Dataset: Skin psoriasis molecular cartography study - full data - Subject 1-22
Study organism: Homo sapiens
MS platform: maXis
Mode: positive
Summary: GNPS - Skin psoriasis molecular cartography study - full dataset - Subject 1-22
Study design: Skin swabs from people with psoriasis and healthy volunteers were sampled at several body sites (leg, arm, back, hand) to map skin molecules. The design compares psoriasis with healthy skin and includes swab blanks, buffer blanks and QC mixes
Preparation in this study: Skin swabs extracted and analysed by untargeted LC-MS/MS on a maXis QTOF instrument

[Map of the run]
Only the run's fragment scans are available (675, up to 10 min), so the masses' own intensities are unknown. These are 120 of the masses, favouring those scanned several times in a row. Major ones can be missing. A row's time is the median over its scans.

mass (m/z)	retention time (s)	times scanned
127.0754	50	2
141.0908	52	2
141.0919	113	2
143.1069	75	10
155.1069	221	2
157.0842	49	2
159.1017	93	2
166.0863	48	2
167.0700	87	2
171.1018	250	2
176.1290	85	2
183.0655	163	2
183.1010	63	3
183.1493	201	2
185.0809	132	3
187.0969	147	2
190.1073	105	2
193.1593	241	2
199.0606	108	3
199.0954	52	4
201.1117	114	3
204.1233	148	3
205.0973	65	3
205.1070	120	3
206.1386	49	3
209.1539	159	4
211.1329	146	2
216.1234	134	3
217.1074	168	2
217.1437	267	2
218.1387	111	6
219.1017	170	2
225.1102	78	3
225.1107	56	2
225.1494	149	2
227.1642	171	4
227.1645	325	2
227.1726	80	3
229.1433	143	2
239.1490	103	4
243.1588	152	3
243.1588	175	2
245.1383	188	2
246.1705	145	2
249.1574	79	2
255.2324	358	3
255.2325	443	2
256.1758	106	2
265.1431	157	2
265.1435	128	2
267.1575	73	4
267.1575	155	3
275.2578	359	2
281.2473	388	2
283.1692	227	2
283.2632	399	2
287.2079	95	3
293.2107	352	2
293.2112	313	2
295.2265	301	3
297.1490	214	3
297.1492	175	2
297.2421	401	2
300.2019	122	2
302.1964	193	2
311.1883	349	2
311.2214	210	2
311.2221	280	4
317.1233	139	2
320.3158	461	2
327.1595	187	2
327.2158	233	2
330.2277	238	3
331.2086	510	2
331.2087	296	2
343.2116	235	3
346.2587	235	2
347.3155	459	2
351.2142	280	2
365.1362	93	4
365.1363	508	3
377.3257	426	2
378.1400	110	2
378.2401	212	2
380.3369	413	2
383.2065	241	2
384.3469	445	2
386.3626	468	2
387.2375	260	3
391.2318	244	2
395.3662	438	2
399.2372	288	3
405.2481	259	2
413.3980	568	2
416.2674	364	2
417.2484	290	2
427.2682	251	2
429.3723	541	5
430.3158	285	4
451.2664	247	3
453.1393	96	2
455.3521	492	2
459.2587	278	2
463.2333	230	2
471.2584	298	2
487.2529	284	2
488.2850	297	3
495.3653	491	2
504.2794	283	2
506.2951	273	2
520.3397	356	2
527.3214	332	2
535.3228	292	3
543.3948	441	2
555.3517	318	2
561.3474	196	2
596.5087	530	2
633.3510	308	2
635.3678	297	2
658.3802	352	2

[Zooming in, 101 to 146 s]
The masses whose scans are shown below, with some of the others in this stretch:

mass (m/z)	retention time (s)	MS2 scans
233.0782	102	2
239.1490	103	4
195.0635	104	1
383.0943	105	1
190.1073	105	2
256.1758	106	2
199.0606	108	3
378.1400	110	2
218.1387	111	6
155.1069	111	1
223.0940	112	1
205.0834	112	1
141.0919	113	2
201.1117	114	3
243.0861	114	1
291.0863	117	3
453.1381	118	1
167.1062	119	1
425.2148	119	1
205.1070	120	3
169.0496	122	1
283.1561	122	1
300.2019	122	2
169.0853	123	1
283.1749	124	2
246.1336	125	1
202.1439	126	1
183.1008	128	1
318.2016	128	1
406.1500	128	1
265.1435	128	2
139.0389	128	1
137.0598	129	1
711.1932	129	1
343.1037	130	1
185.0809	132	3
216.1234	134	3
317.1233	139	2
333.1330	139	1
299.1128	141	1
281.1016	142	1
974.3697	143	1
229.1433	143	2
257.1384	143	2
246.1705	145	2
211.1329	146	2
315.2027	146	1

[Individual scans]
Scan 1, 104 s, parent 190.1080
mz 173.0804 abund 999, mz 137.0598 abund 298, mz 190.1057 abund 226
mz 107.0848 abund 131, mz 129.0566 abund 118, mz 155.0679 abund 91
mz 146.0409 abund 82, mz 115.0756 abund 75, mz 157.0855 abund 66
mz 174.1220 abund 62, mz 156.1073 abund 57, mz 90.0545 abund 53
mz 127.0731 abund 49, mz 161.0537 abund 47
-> Composition C8H16NO4+; not identified further.
Ranked candidates for C8H12O4 [M+NH4]+: Cleroindicin D, O=C1CC(O)C2(O)CCOC2C1: 0.10; not listed: 0.90

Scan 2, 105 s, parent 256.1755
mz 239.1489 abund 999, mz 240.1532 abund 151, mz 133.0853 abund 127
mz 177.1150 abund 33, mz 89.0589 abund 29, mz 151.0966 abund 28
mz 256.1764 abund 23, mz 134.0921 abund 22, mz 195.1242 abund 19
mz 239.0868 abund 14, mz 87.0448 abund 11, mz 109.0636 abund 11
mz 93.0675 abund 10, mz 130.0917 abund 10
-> Best structure, with high confidence: pentaethylene glycol, OCCOCCOCCOCCOCCO (C10H22O6, [M+NH4]+). Likely class: Organooxygen compounds.
Ranked candidates for C10H22O6 [M+NH4]+: pentaethylene glycol, OCCOCCOCCOCCOCCO: 0.91; not listed: 0.09

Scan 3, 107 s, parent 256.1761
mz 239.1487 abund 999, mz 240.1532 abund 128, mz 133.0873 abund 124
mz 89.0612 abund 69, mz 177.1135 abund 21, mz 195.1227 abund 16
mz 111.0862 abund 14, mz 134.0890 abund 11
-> Best structure, with high confidence: pentaethylene glycol, OCCOCCOCCOCCOCCO (C10H22O6, [M+NH4]+). Likely class: Organooxygen compounds.
Ranked candidates for C10H22O6 [M+NH4]+: pentaethylene glycol, OCCOCCOCCOCCOCCO: 0.91; not listed: 0.09

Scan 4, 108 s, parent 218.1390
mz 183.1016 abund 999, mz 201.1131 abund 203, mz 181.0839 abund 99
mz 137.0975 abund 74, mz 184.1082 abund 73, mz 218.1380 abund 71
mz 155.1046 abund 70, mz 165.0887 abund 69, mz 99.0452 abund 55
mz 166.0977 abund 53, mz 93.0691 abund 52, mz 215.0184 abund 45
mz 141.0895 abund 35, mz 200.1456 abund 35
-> C10H20NO4+; most likely C10H16O4 as [M+NH4]+. No structure assigned.
Ranked candidates for C10H16O4 [M+NH4]+: 6,9-dioxo-decanoic acid, CC(=O)CCC(=O)CCCCC(=O)O: 0.32; 2-[1-(carboxymethyl)cyclohexyl]acetic acid, O=C(O)CC1(CC(=O)O)CCCCC1: 0.05; not listed: 0.63

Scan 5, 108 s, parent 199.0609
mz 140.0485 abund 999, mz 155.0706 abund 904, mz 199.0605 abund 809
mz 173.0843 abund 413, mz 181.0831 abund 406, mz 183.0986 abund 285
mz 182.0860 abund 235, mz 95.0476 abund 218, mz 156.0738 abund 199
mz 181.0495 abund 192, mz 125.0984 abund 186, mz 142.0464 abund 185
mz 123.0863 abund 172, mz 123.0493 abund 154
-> Neutral losses: CO2 to 155.0706. Composition C9H11O5+; not identified further. Much of the strong signal is not assigned to this ion.

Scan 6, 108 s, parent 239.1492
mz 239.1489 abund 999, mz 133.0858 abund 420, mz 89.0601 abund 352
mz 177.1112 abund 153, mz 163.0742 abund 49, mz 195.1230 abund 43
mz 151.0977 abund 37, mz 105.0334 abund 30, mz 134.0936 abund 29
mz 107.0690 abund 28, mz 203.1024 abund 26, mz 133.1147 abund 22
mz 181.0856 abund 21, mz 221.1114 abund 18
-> Comes out with scan 2, and together they fit one molecule, C10H22O6, as [M+NH4]+ there and [M+H]+ here. [M+H]+ of C10H22O6, probably pentaethylene glycol, OCCOCCOCCOCCOCCO. Likely class: Organooxygen compounds.
Ranked candidates for C10H22O6 [M+H]+: pentaethylene glycol, OCCOCCOCCOCCOCCO: 0.89; not listed: 0.11

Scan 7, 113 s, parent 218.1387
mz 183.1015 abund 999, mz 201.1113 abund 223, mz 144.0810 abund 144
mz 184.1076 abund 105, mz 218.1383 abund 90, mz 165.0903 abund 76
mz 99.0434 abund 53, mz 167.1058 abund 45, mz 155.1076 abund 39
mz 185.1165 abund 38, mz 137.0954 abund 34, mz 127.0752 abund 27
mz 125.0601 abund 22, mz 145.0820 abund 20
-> Composition C10H20NO4+; not identified further.

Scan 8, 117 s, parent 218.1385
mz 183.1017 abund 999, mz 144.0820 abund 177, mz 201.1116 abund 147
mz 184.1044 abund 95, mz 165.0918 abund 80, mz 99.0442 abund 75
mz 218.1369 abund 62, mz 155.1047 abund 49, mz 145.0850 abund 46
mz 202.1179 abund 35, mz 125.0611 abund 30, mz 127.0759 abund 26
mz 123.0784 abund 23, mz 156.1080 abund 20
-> Composition C10H20NO4+; not identified further.

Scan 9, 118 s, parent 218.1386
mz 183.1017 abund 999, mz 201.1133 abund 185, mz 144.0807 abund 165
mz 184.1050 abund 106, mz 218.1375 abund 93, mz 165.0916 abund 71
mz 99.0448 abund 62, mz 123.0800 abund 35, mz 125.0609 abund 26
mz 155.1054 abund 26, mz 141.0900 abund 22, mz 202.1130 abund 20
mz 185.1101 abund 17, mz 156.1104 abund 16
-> Composition C10H20NO4+; not identified further.

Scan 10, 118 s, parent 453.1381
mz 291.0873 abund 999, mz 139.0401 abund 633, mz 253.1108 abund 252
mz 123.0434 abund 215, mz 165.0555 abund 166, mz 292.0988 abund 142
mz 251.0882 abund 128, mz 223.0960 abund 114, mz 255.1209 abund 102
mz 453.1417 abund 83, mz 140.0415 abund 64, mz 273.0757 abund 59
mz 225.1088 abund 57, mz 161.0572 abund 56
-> C21H25O11+; most likely C21H24O11 as [M+H]+. No structure assigned. Likely class: Flavonoids.
Ranked candidates for C21H24O11 [M+H]+: Catechin 7-O-glucopyranoside, OCC1OC(Oc2cc(O)c3c(c2)OC(c2ccc(O)c(O)c2)C(O)C3)C(O)C(O)C1O: 0.18; Catechin-5-O-glucoside, OCC1OC(Oc2cc(O)cc3c2CC(O)C(c2ccc(O)c(O)c2)O3)C(O)C(O)C1O: 0.16; Catechin 3-O-glucose, OCC1OC(OC2Cc3c(O)cc(O)cc3OC2c2ccc(O)c(O)c2)C(O)C(O)C1O: 0.06; OCC1OC(Oc2cc(O)c3c(c2)OC(c2cc(O)cc(O)c2)C(O)C3)C(O)C(O)C1O: 0.06; not listed: 0.54

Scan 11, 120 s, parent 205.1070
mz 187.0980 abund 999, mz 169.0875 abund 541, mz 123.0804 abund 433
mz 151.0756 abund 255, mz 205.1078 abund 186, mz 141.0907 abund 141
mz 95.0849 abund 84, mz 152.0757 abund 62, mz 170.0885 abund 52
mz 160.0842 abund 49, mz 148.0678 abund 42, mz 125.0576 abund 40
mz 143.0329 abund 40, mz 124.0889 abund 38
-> C9H17O5+; most likely C9H16O5 as [M+H]+. No structure assigned.

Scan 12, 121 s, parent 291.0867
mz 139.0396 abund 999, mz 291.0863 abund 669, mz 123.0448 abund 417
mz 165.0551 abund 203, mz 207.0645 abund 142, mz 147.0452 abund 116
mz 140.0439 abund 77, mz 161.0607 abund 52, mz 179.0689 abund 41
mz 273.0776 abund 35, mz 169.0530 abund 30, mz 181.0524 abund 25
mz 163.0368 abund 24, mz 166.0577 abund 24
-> C15H14O6, seen as [M+H]+. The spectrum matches epicatechin, Oc1cc(O)c2c(c1)OC(c1ccc(O)c(O)c1)C(O)C2 (MSI level 2). The isomer 3`,4,4`,5,7-Pentahydroxyflavan (Oc1cc(O)c2c(c1)OC(c1ccc(O)c(O)c1)CC2O) fits about as well. Compound class: Flavonoids.

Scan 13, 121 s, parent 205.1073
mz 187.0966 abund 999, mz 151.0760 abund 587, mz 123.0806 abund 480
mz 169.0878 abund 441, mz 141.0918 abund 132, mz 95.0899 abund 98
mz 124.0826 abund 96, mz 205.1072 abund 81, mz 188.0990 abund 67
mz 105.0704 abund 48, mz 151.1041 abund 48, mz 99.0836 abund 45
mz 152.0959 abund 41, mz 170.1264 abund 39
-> Neutral losses: H2O to 187.0966, 2 H2O to 169.0878, 3 H2O to 151.0760, CH2O2 + H2O to 141.0918. C9H17O5+; most likely C9H16O5 as [M+H]+. No structure assigned. A better scan would help confirm this.

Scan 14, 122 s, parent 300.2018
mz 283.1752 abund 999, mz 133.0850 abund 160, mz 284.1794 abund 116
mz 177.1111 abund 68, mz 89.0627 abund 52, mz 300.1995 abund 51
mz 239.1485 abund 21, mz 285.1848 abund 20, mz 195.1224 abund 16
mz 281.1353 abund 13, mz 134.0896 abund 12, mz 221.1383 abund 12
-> Best structure, with high confidence: Hexaethylene glycol, OCCOCCOCCOCCOCCOCCO (C12H26O7, [M+NH4]+). Likely class: Organooxygen compounds.
Ranked candidates for C12H26O7 [M+NH4]+: Hexaethylene glycol, OCCOCCOCCOCCOCCOCCO: 0.96; not listed: 0.04

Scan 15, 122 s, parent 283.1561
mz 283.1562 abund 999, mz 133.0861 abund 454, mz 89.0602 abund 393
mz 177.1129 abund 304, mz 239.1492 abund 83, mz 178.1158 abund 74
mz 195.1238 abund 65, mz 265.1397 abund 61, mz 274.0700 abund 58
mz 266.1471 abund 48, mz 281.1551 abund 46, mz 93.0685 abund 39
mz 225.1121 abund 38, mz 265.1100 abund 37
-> Ion formula probably C15H23O5+. A better scan would help confirm this.

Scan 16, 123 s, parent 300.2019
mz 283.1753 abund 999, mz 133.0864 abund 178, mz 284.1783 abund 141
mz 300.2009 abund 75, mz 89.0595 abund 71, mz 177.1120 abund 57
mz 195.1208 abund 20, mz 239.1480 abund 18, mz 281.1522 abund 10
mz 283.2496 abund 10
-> Best structure, with high confidence: Hexaethylene glycol, OCCOCCOCCOCCOCCOCCO (C12H26O7, [M+NH4]+). Likely class: Organooxygen compounds.
Ranked candidates for C12H26O7 [M+NH4]+: Hexaethylene glycol, OCCOCCOCCOCCOCCOCCO: 0.96; not listed: 0.04

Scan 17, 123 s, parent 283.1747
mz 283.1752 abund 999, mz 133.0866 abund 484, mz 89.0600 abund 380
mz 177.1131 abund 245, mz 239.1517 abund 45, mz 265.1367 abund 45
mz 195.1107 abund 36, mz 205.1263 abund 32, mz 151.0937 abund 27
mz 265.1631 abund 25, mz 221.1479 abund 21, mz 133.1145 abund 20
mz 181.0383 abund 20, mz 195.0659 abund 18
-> Appears at about the same time as scan 14, and the two masses fit one molecule, C12H26O7, as [M+NH4]+ there and [M+H]+ here. Best structure, with high confidence: Hexaethylene glycol, OCCOCCOCCOCCOCCOCCO (C12H26O7, [M+H]+). Likely class: Organooxygen compounds.
Ranked candidates for C12H26O7 [M+H]+: Hexaethylene glycol, OCCOCCOCCOCCOCCOCCO: 0.91; not listed: 0.09

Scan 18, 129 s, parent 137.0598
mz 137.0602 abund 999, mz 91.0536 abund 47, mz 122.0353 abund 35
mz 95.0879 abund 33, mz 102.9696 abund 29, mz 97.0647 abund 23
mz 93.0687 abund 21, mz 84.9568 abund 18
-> C8H9O2+; most likely C8H8O2 as [M+H]+. No structure assigned.
Ranked candidates for C8H8O2 [M+H]+: Benzyl formate, O=COCc1ccccc1: 0.34; 2,4-dimethyl-7-oxabicyclo[4.1.0]hepta-1(6),2,4-trien-3-ol, Cc1cc2c(c(C)c1O)O2: 0.09; 2-Methoxybenzaldehyde, COc1ccccc1C=O: 0.07; not listed: 0.50

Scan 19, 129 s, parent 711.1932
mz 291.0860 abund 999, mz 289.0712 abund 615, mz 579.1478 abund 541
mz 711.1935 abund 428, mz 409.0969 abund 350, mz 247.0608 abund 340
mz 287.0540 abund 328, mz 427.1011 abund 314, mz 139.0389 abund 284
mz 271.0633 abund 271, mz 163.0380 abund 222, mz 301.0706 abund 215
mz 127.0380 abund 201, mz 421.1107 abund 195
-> C35H35O16+; most likely C35H34O16 as [M+H]+. No structure assigned. Likely class: Flavonoids.
Ranked candidates for C35H34O16 [M+H]+: Oc1cc(O)c2c(c1)OC(c1ccc(O)c(O)c1)C(OC1OCC(O)C(O)C1O)C2c1c(O)cc(O)c2c1OC(c1ccc(O)c(O)c1)C(O)C2 (in silico): 0.09; Oc1cc(O)c2c(c1)OC(c1ccc(O)c(O)c1)C(O)C2c1c(OC2OCC(O)C(O)C2O)cc(O)c2c1OC(c1ccc(O)c(O)c1)C(O)C2: 0.07; not listed: 0.84

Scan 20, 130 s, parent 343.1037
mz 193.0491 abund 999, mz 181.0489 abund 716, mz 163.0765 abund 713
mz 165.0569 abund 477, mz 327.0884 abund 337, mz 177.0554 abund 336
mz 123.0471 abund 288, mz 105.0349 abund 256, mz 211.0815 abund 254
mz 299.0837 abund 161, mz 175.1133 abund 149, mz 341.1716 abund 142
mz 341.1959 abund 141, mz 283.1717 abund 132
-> C15H19O9+; most likely C15H18O9 as [M+H]+. No structure assigned. A better scan would help confirm this.

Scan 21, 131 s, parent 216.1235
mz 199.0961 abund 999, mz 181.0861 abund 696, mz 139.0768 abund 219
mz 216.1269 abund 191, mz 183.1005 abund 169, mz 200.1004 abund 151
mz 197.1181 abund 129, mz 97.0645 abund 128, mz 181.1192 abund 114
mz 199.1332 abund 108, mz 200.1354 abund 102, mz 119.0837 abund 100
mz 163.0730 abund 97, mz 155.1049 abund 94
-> Composition C10H18NO4+; not identified further.

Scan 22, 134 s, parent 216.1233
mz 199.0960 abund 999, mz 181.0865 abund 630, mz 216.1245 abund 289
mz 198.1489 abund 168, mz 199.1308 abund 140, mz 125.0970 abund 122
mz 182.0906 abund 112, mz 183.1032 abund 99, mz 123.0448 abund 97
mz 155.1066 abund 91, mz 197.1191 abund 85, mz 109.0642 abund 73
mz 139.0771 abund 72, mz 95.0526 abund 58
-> Composition C10H18NO4+; not identified further.

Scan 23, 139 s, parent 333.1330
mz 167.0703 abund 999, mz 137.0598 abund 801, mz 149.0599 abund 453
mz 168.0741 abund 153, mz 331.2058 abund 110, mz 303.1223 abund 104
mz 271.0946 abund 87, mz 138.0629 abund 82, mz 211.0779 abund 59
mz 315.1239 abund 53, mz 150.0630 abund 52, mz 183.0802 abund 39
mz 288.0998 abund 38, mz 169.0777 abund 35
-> Composition C18H21O6+; not identified further.

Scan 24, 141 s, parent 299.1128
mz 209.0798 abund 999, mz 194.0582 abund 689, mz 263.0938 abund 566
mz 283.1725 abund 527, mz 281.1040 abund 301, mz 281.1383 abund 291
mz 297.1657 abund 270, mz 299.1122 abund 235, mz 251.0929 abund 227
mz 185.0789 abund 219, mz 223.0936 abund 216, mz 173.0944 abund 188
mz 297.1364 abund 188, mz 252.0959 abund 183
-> Neutral losses: H2O to 281.1040, 2 H2O to 263.0938. Ion formula probably C14H19O7+. This ion alone may not settle the call.

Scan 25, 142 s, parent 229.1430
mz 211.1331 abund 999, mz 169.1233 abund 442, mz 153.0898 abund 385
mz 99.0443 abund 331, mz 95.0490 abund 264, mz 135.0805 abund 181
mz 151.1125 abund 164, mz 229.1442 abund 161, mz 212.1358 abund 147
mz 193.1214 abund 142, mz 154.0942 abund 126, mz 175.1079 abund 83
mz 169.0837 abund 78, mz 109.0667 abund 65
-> C12H21O4+; most likely C12H20O4 as [M+H]+. No structure assigned.

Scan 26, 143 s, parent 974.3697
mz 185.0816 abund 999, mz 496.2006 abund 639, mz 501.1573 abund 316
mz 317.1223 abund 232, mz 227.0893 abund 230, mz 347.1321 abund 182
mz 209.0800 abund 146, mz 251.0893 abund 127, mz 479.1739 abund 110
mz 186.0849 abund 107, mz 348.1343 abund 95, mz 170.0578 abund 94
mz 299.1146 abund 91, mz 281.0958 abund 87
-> [2M+NH4]+ of C20H30O13; a weak lead is Kelampayoside A, COc1cc(OC2OC(COC3OCC(O)(CO)C3O)C(O)C(O)C2O)cc(OC)c1OC or something close to it. This ion alone may not settle the call.

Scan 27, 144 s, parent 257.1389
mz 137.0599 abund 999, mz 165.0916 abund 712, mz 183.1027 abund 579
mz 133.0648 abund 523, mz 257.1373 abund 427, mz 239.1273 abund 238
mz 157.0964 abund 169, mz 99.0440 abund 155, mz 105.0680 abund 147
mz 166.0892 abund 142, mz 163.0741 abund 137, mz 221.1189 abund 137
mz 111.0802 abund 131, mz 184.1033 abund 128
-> C13H21O5+; most likely C13H20O5 as [M+H]+. No structure assigned.
Ranked candidates for C13H20O5 [M+H]+: 2-[4-(3-Hydroxypropyl)-2-methoxyphenoxy]-1,3-propanediol, COc1cc(CCCO)ccc1OC(CO)CO: 0.17; not listed: 0.83

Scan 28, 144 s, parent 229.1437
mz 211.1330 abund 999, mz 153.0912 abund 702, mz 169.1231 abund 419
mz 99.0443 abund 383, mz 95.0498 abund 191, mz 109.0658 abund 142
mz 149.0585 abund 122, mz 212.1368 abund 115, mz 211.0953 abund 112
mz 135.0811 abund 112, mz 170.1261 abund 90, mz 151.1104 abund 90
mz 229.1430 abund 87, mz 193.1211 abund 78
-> Composition C12H21O4+; not identified further.

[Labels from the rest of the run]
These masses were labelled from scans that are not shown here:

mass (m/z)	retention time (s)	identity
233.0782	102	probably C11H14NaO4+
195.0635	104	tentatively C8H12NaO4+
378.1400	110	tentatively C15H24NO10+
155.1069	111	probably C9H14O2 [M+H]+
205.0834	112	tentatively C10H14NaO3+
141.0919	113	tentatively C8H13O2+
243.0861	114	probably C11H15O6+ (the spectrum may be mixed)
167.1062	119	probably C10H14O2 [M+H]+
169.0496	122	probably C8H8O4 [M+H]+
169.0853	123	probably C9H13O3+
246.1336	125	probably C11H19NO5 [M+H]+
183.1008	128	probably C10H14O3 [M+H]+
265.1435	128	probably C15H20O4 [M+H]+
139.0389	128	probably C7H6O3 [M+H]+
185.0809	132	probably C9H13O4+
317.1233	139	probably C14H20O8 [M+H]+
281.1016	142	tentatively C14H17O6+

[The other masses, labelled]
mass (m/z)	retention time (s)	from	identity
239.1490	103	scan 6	likely pentaethylene glycol, C10H22O6 [M+H]+, usually a lab contaminant
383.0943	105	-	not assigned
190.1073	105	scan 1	C8H16NO4+
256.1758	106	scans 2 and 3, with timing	probably [M+NH4]+ of the molecule that gives 239.1490 (likely pentaethylene glycol), usually a lab contaminant
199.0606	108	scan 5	probably C9H11O5+ (the spectrum may be mixed)
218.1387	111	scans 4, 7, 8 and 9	probably C10H16O4 [M+NH4]+
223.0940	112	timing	probably [M+Na]+ of the molecule that gives 218.1387 (C10H16O4)
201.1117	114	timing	probably [M+H]+ of the molecule that gives 218.1387 (C10H16O4)
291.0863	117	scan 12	putatively epicatechin or an isomer, C15H14O6 [M+H]+
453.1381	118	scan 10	probably C21H24O11 [M+H]+
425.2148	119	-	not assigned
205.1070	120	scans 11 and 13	probably C9H16O5 [M+H]+
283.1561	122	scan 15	tentatively C15H23O5+
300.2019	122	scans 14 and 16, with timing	probably [M+NH4]+ of the molecule that gives 283.1749 (Hexaethylene glycol), usually a lab contaminant
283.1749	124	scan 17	Hexaethylene glycol, C12H26O7 [M+H]+, usually a lab contaminant
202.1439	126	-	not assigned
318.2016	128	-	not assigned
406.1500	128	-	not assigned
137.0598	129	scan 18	probably C8H8O2 [M+H]+
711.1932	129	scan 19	probably C35H34O16 [M+H]+
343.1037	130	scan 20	probably C15H18O9 [M+H]+
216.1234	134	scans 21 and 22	C10H18NO4+
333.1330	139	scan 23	C18H21O6+
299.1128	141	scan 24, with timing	probably [M+H-H2O]+ of the molecule that gives 317.1233 (C14H20O8)
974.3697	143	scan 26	tentatively Kelampayoside A or an isomer, C20H30O13 [2M+NH4]+
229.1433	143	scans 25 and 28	probably C12H20O4 [M+H]+
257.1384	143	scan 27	probably C13H20O5 [M+H]+
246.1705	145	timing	probably [M+NH4]+ of the molecule that gives 229.1433 (C12H20O4)
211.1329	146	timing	probably [M+H-H2O]+ of the molecule that gives 229.1433 (C12H20O4)
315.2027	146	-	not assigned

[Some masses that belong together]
- At 103 s, 2 masses probably come from one molecule, likely pentaethylene glycol (C10H22O6), usually a lab contaminant: 239.1490 [M+H]+ and 256.1758 [M+NH4]+.
- At 111 s, 3 masses probably come from one molecule, C10H16O4: 218.1387 [M+NH4]+, 201.1117 [M+H]+ and 223.0940 [M+Na]+.
- At 124 s, 2 masses probably come from one molecule, Hexaethylene glycol (C12H26O7), usually a lab contaminant: 283.1749 [M+H]+ and 300.2019 [M+NH4]+.
- At 139 s, 2 masses probably come from one molecule, C14H20O8: 317.1233 [M+H]+ and 299.1128 [M+H-H2O]+.
- At 143 s, 3 masses probably come from one molecule, C12H20O4: 229.1433 [M+H]+, 246.1705 [M+NH4]+ and 211.1329 [M+H-H2O]+.